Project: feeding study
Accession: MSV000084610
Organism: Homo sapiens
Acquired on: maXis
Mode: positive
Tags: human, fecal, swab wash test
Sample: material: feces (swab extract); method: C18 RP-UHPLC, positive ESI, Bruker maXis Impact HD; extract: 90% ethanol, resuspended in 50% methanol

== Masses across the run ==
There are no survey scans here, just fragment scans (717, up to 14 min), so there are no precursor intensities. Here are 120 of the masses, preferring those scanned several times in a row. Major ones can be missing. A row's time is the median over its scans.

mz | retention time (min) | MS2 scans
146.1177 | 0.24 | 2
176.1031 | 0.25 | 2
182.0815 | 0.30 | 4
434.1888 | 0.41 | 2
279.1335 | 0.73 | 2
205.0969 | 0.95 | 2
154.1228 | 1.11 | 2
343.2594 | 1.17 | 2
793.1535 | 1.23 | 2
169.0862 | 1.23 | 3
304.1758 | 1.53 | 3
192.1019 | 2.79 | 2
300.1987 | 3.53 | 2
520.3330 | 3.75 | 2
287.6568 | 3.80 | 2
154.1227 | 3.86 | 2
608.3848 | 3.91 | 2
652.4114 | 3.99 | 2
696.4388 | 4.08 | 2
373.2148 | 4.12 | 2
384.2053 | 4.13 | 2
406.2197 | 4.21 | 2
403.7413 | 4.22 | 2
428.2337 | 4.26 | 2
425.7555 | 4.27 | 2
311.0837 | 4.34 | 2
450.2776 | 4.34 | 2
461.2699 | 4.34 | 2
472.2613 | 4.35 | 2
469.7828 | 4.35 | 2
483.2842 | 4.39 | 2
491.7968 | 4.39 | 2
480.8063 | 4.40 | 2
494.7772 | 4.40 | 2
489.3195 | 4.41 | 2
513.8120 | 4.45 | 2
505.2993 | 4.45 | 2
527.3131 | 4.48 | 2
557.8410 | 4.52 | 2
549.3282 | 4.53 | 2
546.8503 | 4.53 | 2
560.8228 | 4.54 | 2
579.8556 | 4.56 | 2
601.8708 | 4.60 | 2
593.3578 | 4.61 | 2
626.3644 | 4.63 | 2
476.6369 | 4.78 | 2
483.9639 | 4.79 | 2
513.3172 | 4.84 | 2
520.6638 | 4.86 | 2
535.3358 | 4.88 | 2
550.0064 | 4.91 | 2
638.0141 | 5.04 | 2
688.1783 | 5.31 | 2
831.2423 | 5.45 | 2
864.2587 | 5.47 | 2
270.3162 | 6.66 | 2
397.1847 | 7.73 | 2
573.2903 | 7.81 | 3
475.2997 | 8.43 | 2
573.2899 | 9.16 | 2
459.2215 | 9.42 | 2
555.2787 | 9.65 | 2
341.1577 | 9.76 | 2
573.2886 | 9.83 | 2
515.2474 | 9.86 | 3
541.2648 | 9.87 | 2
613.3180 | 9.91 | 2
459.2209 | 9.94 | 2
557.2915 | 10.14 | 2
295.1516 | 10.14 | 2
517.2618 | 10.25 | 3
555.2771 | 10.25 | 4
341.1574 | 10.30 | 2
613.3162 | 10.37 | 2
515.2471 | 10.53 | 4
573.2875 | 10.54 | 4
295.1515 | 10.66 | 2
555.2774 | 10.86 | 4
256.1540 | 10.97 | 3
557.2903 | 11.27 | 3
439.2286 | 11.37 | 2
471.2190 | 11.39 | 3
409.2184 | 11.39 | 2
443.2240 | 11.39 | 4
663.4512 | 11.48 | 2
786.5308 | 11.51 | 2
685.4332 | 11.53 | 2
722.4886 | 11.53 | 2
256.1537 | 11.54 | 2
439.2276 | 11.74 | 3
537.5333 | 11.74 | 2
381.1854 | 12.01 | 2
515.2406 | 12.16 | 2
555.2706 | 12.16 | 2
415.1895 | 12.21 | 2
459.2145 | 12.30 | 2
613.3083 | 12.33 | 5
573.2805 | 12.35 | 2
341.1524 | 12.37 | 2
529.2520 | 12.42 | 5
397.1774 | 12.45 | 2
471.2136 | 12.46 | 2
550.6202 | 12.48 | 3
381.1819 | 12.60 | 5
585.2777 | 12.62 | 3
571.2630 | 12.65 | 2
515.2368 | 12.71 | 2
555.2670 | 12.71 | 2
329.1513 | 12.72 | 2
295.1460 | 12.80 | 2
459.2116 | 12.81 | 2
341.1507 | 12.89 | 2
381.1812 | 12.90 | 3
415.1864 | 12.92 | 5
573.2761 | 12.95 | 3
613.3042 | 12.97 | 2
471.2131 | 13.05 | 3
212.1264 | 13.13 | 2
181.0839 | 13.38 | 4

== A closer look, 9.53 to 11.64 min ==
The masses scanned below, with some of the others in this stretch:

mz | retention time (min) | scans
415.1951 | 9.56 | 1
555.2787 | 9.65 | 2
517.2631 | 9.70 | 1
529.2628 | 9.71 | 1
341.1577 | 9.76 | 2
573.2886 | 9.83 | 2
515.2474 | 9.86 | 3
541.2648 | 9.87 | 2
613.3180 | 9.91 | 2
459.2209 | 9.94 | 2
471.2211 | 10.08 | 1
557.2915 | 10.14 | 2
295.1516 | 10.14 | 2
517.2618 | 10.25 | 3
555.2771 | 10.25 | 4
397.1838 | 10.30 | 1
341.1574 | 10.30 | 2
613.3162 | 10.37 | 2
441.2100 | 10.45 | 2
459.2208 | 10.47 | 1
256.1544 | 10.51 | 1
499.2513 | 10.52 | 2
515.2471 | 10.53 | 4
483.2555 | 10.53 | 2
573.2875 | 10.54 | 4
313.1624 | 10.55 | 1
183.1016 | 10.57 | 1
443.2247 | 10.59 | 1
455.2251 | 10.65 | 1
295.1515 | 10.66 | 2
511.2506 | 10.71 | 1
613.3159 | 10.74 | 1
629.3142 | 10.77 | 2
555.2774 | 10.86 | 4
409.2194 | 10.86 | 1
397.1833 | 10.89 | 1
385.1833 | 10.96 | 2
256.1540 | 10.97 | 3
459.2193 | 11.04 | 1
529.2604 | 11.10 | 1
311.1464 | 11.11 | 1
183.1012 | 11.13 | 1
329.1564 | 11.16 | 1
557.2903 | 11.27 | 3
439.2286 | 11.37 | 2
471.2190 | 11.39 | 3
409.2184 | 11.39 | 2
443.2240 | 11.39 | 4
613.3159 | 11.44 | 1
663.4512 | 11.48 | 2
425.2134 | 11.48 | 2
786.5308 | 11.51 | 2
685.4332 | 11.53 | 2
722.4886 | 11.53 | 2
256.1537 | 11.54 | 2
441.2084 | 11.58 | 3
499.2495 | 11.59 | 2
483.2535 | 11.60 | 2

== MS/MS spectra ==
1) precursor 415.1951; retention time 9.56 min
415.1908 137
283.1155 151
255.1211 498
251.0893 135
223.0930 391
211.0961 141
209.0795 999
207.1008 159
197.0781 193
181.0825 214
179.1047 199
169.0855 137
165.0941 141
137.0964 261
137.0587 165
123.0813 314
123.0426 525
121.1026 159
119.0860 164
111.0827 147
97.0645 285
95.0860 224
Low-mass fragments fit 123.0813 C8H11O+, 119.0860 C9H11+, 95.0860 C7H11+.

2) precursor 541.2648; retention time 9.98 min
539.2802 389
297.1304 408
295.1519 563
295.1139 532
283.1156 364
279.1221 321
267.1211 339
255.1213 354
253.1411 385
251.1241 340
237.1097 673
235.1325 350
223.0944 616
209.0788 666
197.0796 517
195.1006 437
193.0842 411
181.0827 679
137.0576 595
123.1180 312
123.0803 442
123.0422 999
Low-mass fragments fit 123.1180 C9H15+.

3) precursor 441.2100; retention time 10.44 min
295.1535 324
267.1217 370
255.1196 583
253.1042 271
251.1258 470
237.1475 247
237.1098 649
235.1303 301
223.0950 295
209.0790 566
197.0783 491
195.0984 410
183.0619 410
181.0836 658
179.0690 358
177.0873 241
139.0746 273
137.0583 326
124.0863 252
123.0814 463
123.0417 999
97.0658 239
C20H34NaO9+; most likely C20H34O9 as [M+Na]+. No structure assigned. A better scan would help confirm this.
Peak formulas, by exact mass: 97.0658 = C6H9O+; 123.0814 = C8H11O+; 137.0583 = C6H10NaO2+; 179.0690 = C8H12NaO3+; 181.0836 = C8H14NaO3+; 197.0783 = C8H14NaO4+; 209.0790 = C9H14NaO4+; 223.0950 = C10H16NaO4+; 235.1303 = C12H20NaO3+; 237.1098 = C11H18NaO4+; 237.1475 = C12H22NaO3+; 251.1258 = C12H20NaO4+ loss of C8H14O5; 253.1042 = C11H18NaO5+ loss of C9H16O4; 255.1196 = C11H20NaO5+ loss of C9H14O4; 267.1217 = C12H20NaO5+ loss of C8H14O4

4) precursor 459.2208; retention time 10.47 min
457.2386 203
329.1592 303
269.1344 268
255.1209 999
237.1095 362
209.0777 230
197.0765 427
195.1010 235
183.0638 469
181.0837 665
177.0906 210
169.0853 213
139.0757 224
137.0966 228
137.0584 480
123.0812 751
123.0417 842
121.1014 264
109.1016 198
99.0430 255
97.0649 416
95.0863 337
Ion formula probably C20H36NaO10+. This ion alone may not settle the call.
Peak formulas, by exact mass: 95.0863 = C7H11+; 97.0649 = C6H9O+; 109.1016 = C8H13+; 121.1014 = C9H13+; 123.0812 = C8H11O+; 137.0584 = C6H10NaO2+; 137.0966 = C9H13O+; 139.0757 = C8H11O2+; 177.0906 = C11H13O2+; 181.0837 = C8H14NaO3+; 183.0638 = C7H12NaO4+; 195.1010 = C11H15O3+; 237.1095 = C11H18NaO4+; 255.1209 = C11H20NaO5+

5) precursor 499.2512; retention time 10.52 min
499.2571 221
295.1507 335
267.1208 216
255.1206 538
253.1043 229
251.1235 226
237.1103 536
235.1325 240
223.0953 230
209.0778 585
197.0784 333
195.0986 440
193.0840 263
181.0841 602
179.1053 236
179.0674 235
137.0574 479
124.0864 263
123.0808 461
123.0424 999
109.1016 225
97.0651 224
Ion formula probably C23H40NaO10+.
Peak formulas, by exact mass: 97.0651 = C6H9O+; 109.1016 = C8H13+; 123.0808 = C8H11O+; 137.0574 = C6H10NaO2+; 179.0674 = C8H12NaO3+; 179.1053 = C9H16NaO2+; 181.0841 = C8H14NaO3+; 193.0840 = C9H14NaO3+; 195.0986 = C9H16NaO3+; 197.0784 = C8H14NaO4+; 209.0778 = C9H14NaO4+; 223.0953 = C10H16NaO4+; 235.1325 = C14H19O3+; 237.1103 = C11H18NaO4+; 253.1043 = C11H18NaO5+; 255.1206 = C11H20NaO5+; 267.1208 = C12H20NaO5+; 295.1507 = C14H24NaO5+; 499.2571 = precursor

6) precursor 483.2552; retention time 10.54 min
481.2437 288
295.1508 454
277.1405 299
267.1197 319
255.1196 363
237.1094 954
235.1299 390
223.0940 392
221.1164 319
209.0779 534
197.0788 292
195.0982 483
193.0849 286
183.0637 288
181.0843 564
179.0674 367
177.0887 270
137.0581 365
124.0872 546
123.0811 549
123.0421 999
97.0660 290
Low-mass fragments fit 124.0872 C6H10N3+, 123.0811 C8H11O+.

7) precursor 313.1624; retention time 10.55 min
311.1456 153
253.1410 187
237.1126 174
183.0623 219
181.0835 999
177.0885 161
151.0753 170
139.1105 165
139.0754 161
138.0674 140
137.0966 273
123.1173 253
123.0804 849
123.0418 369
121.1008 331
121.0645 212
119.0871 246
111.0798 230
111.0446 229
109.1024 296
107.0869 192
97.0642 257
Ion formula probably C14H26NaO6+. This ion alone may not settle the call.
Peak formulas, by exact mass: 97.0642 = C6H9O+; 109.1024 = C8H13+; 111.0446 = C6H7O2+; 111.0798 = C7H11O+; 121.0645 = C8H9O+; 121.1008 = C9H13+; 123.0804 = C8H11O+; 123.1173 = C9H15+ loss of C5H11NaO6; 137.0966 = C9H13O+; 138.0674 = C8H10O2+•; 139.0754 = C8H11O2+; 139.1105 = C7H16NaO+ loss of C7H10O5; 151.0753 = C9H11O2+; 177.0885 = C9H14NaO2+ loss of C5H12O4; 181.0835 = C8H14NaO3+ loss of C6H12O3; 183.0623 = C7H12NaO4+ loss of C7H14O2; 253.1410 = C12H22NaO4+ loss of C2H4O2

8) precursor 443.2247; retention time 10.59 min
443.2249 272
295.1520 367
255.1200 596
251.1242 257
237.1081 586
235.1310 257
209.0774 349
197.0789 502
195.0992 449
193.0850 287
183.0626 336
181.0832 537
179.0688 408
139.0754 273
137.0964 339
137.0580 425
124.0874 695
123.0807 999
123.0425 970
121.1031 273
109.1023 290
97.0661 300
Ion formula probably C20H36NaO9+. A better scan would help confirm this.
Peak formulas, by exact mass: 109.1023 = C8H13+; 123.0807 = C8H11O+; 137.0580 = C6H10NaO2+; 137.0964 = C9H13O+; 139.0754 = C8H11O2+; 179.0688 = C8H12NaO3+; 181.0832 = C8H14NaO3+; 183.0626 = C7H12NaO4+; 193.0850 = C9H14NaO3+; 195.0992 = C9H16NaO3+; 197.0789 = C8H14NaO4+; 235.1310 = C12H20NaO3+; 255.1200 = C11H20NaO5+ loss of C9H16O4; 295.1520 = C14H24NaO5+ loss of C6H12O4; 443.2249 = precursor

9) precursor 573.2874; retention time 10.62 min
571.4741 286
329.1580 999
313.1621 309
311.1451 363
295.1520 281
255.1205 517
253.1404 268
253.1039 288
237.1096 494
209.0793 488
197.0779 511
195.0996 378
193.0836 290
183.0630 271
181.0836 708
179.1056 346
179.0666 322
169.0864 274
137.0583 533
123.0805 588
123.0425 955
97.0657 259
Ranked ion formulas (unconfirmed): C26H46NaO12+ 0.08. Low-mass fragments fit 97.0657 C6H9O+.

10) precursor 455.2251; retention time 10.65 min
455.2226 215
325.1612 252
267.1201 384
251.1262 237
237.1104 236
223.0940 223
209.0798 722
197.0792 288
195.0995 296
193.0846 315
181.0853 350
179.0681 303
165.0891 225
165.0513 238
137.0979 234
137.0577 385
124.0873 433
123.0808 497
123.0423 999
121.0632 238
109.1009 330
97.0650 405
C21H36NaO9+; most likely C21H36O9 as [M+Na]+. No structure assigned. A better scan would help confirm this.
Peak formulas, by exact mass: 97.0650 = C6H9O+; 109.1009 = C8H13+; 121.0632 = C6H10NaO+; 123.0808 = C8H11O+; 137.0577 = C6H10NaO2+; 165.0891 = C8H14NaO2+; 179.0681 = C8H12NaO3+; 181.0853 = C10H13O3+; 193.0846 = C9H14NaO3+; 195.0995 = C9H16NaO3+; 197.0792 = C8H14NaO4+; 209.0798 = C9H14NaO4+; 223.0940 = C10H16NaO4+; 237.1104 = C11H18NaO4+; 251.1262 = C12H20NaO4+; 267.1201 = C12H20NaO5+ loss of C9H16O4; 325.1612 = C15H26NaO6+ loss of C6H10O3; 455.2226 = precursor

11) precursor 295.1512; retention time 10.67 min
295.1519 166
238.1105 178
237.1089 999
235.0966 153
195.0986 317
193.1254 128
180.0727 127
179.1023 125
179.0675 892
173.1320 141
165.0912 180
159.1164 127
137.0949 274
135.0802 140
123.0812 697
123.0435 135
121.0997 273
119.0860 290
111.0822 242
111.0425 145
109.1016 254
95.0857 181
C14H24NaO5+; most likely C14H24O5 as [M+Na]+. No structure assigned. A better scan would help confirm this.
Peak formulas, by exact mass: 95.0857 = C7H11+; 109.1016 = C8H13+ loss of C6H11NaO5; 111.0425 = C4H8NaO2+ loss of C10H16O3; 119.0860 = C9H11+; 123.0812 = C8H11O+ loss of C6H13NaO4; 135.0802 = C9H11O+; 137.0949 = C7H14NaO+ loss of C7H10O4; 159.1164 = C12H15+; 165.0912 = C10H13O2+; 173.1320 = C13H17+; 179.0675 = C8H12NaO3+ loss of C6H12O2; 195.0986 = C9H16NaO3+ loss of C5H8O2; 237.1089 = C11H18NaO4+ loss of C3H6O; 295.1519 = precursor

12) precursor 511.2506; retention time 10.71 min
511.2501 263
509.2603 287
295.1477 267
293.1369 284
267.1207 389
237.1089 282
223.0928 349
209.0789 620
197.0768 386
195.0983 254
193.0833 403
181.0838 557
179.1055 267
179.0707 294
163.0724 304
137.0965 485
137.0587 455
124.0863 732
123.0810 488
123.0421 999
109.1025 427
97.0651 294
Low-mass fragments fit 137.0965 C9H13O+, 124.0863 C6H10N3+, 123.0810 C8H11O+, 97.0651 C6H9O+.

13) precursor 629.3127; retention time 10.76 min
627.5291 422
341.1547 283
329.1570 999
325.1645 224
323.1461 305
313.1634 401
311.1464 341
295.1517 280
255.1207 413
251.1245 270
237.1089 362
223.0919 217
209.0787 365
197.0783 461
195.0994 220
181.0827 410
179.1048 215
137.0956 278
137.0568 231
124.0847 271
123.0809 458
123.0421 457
Low-mass fragments fit 123.0809 C8H11O+.

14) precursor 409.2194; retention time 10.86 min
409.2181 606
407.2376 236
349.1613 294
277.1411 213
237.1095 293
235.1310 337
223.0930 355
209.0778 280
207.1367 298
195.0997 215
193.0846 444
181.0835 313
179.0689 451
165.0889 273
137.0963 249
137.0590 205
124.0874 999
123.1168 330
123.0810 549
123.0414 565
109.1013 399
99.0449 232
Ion formula probably C20H34NaO7+. This spectrum alone may not be enough to confirm it.
Peak formulas, by exact mass: 99.0449 = C5H7O2+; 109.1013 = C8H13+; 123.0810 = C8H11O+; 123.1168 = C9H15+; 137.0963 = C9H13O+; 165.0889 = C8H14NaO2+; 179.0689 = C8H12NaO3+; 181.0835 = C8H14NaO3+; 193.0846 = C9H14NaO3+; 195.0997 = C9H16NaO3+; 207.1367 = C11H20NaO2+; 209.0778 = C9H14NaO4+; 235.1310 = C12H20NaO3+ loss of C8H14O4; 237.1095 = C11H18NaO4+ loss of C9H16O3; 277.1411 = C14H22NaO4+ loss of C6H12O3; 349.1613 = C17H26NaO6+ loss of C3H8O; 409.2181 = precursor

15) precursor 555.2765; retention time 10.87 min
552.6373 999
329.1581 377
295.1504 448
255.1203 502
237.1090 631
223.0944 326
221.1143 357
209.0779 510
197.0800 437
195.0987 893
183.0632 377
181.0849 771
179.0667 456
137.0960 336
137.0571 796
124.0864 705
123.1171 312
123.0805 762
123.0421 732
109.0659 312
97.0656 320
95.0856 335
Low-mass fragments fit 124.0864 C6H10N3+, 123.1171 C9H15+, 109.0659 C7H9O+, 97.0656 C6H9O+, 95.0856 C7H11+.

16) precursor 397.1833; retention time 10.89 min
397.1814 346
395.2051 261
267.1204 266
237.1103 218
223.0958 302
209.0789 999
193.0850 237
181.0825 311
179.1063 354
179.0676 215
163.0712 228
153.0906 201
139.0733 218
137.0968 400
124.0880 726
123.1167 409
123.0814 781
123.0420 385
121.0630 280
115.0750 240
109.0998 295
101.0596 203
Ranked ion formulas (unconfirmed): C18H30NaO8+ 0.19. Low-mass fragments fit 137.0968 C9H13O+, 123.1167 C9H15+, 123.0814 C8H11O+.

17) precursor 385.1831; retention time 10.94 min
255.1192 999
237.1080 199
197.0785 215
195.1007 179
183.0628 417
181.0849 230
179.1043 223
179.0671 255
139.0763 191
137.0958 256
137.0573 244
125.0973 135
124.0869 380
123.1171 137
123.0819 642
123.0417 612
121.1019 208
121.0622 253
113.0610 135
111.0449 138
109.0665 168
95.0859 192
Low-mass fragments fit 139.0763 C8H11O2+, 125.0973 C8H13O+, 124.0869 C6H10N3+, 123.1171 C9H15+, 121.1019 C9H13+, 111.0449 C6H7O2+, 95.0859 C7H11+.

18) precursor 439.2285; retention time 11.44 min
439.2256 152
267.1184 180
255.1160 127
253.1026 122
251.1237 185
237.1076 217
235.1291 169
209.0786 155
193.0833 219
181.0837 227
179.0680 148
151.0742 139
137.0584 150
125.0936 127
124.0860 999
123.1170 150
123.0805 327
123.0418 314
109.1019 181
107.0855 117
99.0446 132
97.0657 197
Low-mass fragments fit 123.1170 C9H15+, 109.1019 C8H13+, 107.0855 C8H11+, 99.0446 C5H7O2+, 97.0657 C6H9O+.

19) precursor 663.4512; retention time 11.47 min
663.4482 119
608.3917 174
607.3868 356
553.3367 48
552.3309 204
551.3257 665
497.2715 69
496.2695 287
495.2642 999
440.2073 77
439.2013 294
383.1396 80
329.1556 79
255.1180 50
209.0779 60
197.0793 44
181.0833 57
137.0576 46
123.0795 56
Ion formula probably C42H64O4P+. A better scan would help confirm this.

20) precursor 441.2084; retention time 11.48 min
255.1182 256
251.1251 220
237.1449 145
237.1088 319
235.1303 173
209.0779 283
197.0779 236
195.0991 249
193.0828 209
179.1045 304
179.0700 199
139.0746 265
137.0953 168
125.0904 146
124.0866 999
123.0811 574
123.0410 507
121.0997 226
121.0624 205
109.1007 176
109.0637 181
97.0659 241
Low-mass fragments fit 124.0866 C6H10N3+, 123.0811 C8H11O+, 109.1007 C8H13+, 97.0659 C6H9O+.

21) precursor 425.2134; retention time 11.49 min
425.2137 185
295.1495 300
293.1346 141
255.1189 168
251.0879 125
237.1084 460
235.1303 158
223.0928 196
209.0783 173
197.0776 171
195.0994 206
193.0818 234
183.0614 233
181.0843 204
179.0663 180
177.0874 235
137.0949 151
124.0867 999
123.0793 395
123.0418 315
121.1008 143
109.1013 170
Low-mass fragments fit 124.0867 C6H10N3+, 121.1008 C9H13+, 109.1013 C8H13+.

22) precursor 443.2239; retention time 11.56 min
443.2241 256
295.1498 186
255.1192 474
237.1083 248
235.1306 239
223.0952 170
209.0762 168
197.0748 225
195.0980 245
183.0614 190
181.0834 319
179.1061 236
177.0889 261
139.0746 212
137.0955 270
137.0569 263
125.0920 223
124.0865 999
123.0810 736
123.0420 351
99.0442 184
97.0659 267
Low-mass fragments fit 124.0865 C6H10N3+, 123.0810 C8H11O+, 97.0659 C6H9O+.

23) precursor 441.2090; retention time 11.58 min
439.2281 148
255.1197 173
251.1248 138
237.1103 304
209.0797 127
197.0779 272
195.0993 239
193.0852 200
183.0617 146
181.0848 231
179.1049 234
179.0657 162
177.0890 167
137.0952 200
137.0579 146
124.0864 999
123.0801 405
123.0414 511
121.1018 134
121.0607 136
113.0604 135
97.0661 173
Low-mass fragments fit 124.0864 C6H10N3+, 121.1018 C9H13+, 113.0604 C6H9O2+.

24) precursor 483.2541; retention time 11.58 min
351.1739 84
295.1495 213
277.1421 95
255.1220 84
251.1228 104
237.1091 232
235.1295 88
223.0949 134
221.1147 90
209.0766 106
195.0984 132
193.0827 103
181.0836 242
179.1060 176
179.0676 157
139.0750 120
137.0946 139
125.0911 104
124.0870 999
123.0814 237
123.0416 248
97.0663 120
Low-mass fragments fit 124.0870 C6H10N3+, 123.0814 C8H11O+.

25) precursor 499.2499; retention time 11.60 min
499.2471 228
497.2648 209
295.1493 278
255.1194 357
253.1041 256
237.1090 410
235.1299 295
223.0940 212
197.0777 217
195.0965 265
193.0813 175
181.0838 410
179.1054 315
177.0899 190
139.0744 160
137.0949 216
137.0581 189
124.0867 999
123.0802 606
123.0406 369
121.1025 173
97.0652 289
Ion formula probably C23H40NaO10+.
Peak formulas, by exact mass: 97.0652 = C6H9O+; 123.0802 = C8H11O+; 137.0581 = C6H10NaO2+; 137.0949 = C7H14NaO+; 177.0899 = C9H14NaO2+; 179.1054 = C9H16NaO2+; 181.0838 = C8H14NaO3+; 223.0940 = C10H16NaO4+; 235.1299 = C12H20NaO3+; 237.1090 = C11H18NaO4+; 253.1041 = C11H18NaO5+; 499.2471 = precursor

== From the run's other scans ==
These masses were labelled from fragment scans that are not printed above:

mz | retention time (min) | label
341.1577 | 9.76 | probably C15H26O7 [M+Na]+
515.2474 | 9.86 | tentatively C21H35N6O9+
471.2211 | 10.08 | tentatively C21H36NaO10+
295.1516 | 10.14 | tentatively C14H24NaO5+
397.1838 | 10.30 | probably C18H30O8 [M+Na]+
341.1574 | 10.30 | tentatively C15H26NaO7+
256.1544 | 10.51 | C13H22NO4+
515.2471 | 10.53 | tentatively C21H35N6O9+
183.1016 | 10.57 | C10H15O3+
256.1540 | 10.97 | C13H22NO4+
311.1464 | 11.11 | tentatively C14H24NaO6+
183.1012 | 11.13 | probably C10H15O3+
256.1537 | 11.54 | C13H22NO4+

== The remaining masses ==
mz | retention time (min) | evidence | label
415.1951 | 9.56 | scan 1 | unlabelled
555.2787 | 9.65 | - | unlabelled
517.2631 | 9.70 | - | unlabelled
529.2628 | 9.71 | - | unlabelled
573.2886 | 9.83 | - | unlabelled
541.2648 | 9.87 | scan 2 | unlabelled
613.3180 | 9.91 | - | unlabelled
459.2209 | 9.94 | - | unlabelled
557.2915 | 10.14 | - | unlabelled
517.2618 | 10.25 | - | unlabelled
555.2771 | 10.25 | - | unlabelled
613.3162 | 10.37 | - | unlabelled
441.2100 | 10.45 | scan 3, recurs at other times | probably C20H34O9 [M+Na]+ (perhaps background, or a peak's tail)
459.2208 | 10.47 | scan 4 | tentatively C20H36NaO10+
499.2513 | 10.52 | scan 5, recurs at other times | tentatively C23H40NaO10+ (perhaps background, or a peak's tail)
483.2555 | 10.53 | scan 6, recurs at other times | unlabelled (perhaps background, or a peak's tail)
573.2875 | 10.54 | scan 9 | unlabelled
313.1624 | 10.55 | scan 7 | tentatively C14H26NaO6+
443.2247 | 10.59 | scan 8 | tentatively C20H36NaO9+
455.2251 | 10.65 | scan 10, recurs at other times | probably C21H36O9 [M+Na]+ (perhaps background, or a peak's tail)
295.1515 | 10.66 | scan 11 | probably C14H24O5 [M+Na]+
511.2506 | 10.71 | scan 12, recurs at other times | unlabelled (perhaps background, or a peak's tail)
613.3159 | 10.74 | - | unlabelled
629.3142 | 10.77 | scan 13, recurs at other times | unlabelled (perhaps background, or a peak's tail)
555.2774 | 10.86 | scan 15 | unlabelled
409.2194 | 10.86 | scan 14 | tentatively C20H34NaO7+
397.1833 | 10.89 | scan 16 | unlabelled
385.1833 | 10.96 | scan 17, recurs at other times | unlabelled (perhaps background, or a peak's tail)
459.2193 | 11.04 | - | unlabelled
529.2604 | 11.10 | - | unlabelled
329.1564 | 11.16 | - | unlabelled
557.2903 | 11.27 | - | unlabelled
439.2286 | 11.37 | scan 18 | unlabelled
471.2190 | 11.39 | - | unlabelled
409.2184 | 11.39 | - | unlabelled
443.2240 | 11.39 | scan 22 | unlabelled
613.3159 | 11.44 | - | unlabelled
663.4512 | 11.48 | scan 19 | tentatively C42H64O4P+
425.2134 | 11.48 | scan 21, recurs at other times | unlabelled (perhaps background, or a peak's tail)
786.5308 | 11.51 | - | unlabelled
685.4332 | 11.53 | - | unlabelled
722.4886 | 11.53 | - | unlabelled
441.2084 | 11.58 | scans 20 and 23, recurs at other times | unlabelled (perhaps background, or a peak's tail)
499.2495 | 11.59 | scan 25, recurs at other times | tentatively C23H40NaO10+ (perhaps background, or a peak's tail)
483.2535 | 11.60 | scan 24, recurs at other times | unlabelled (perhaps background, or a peak's tail)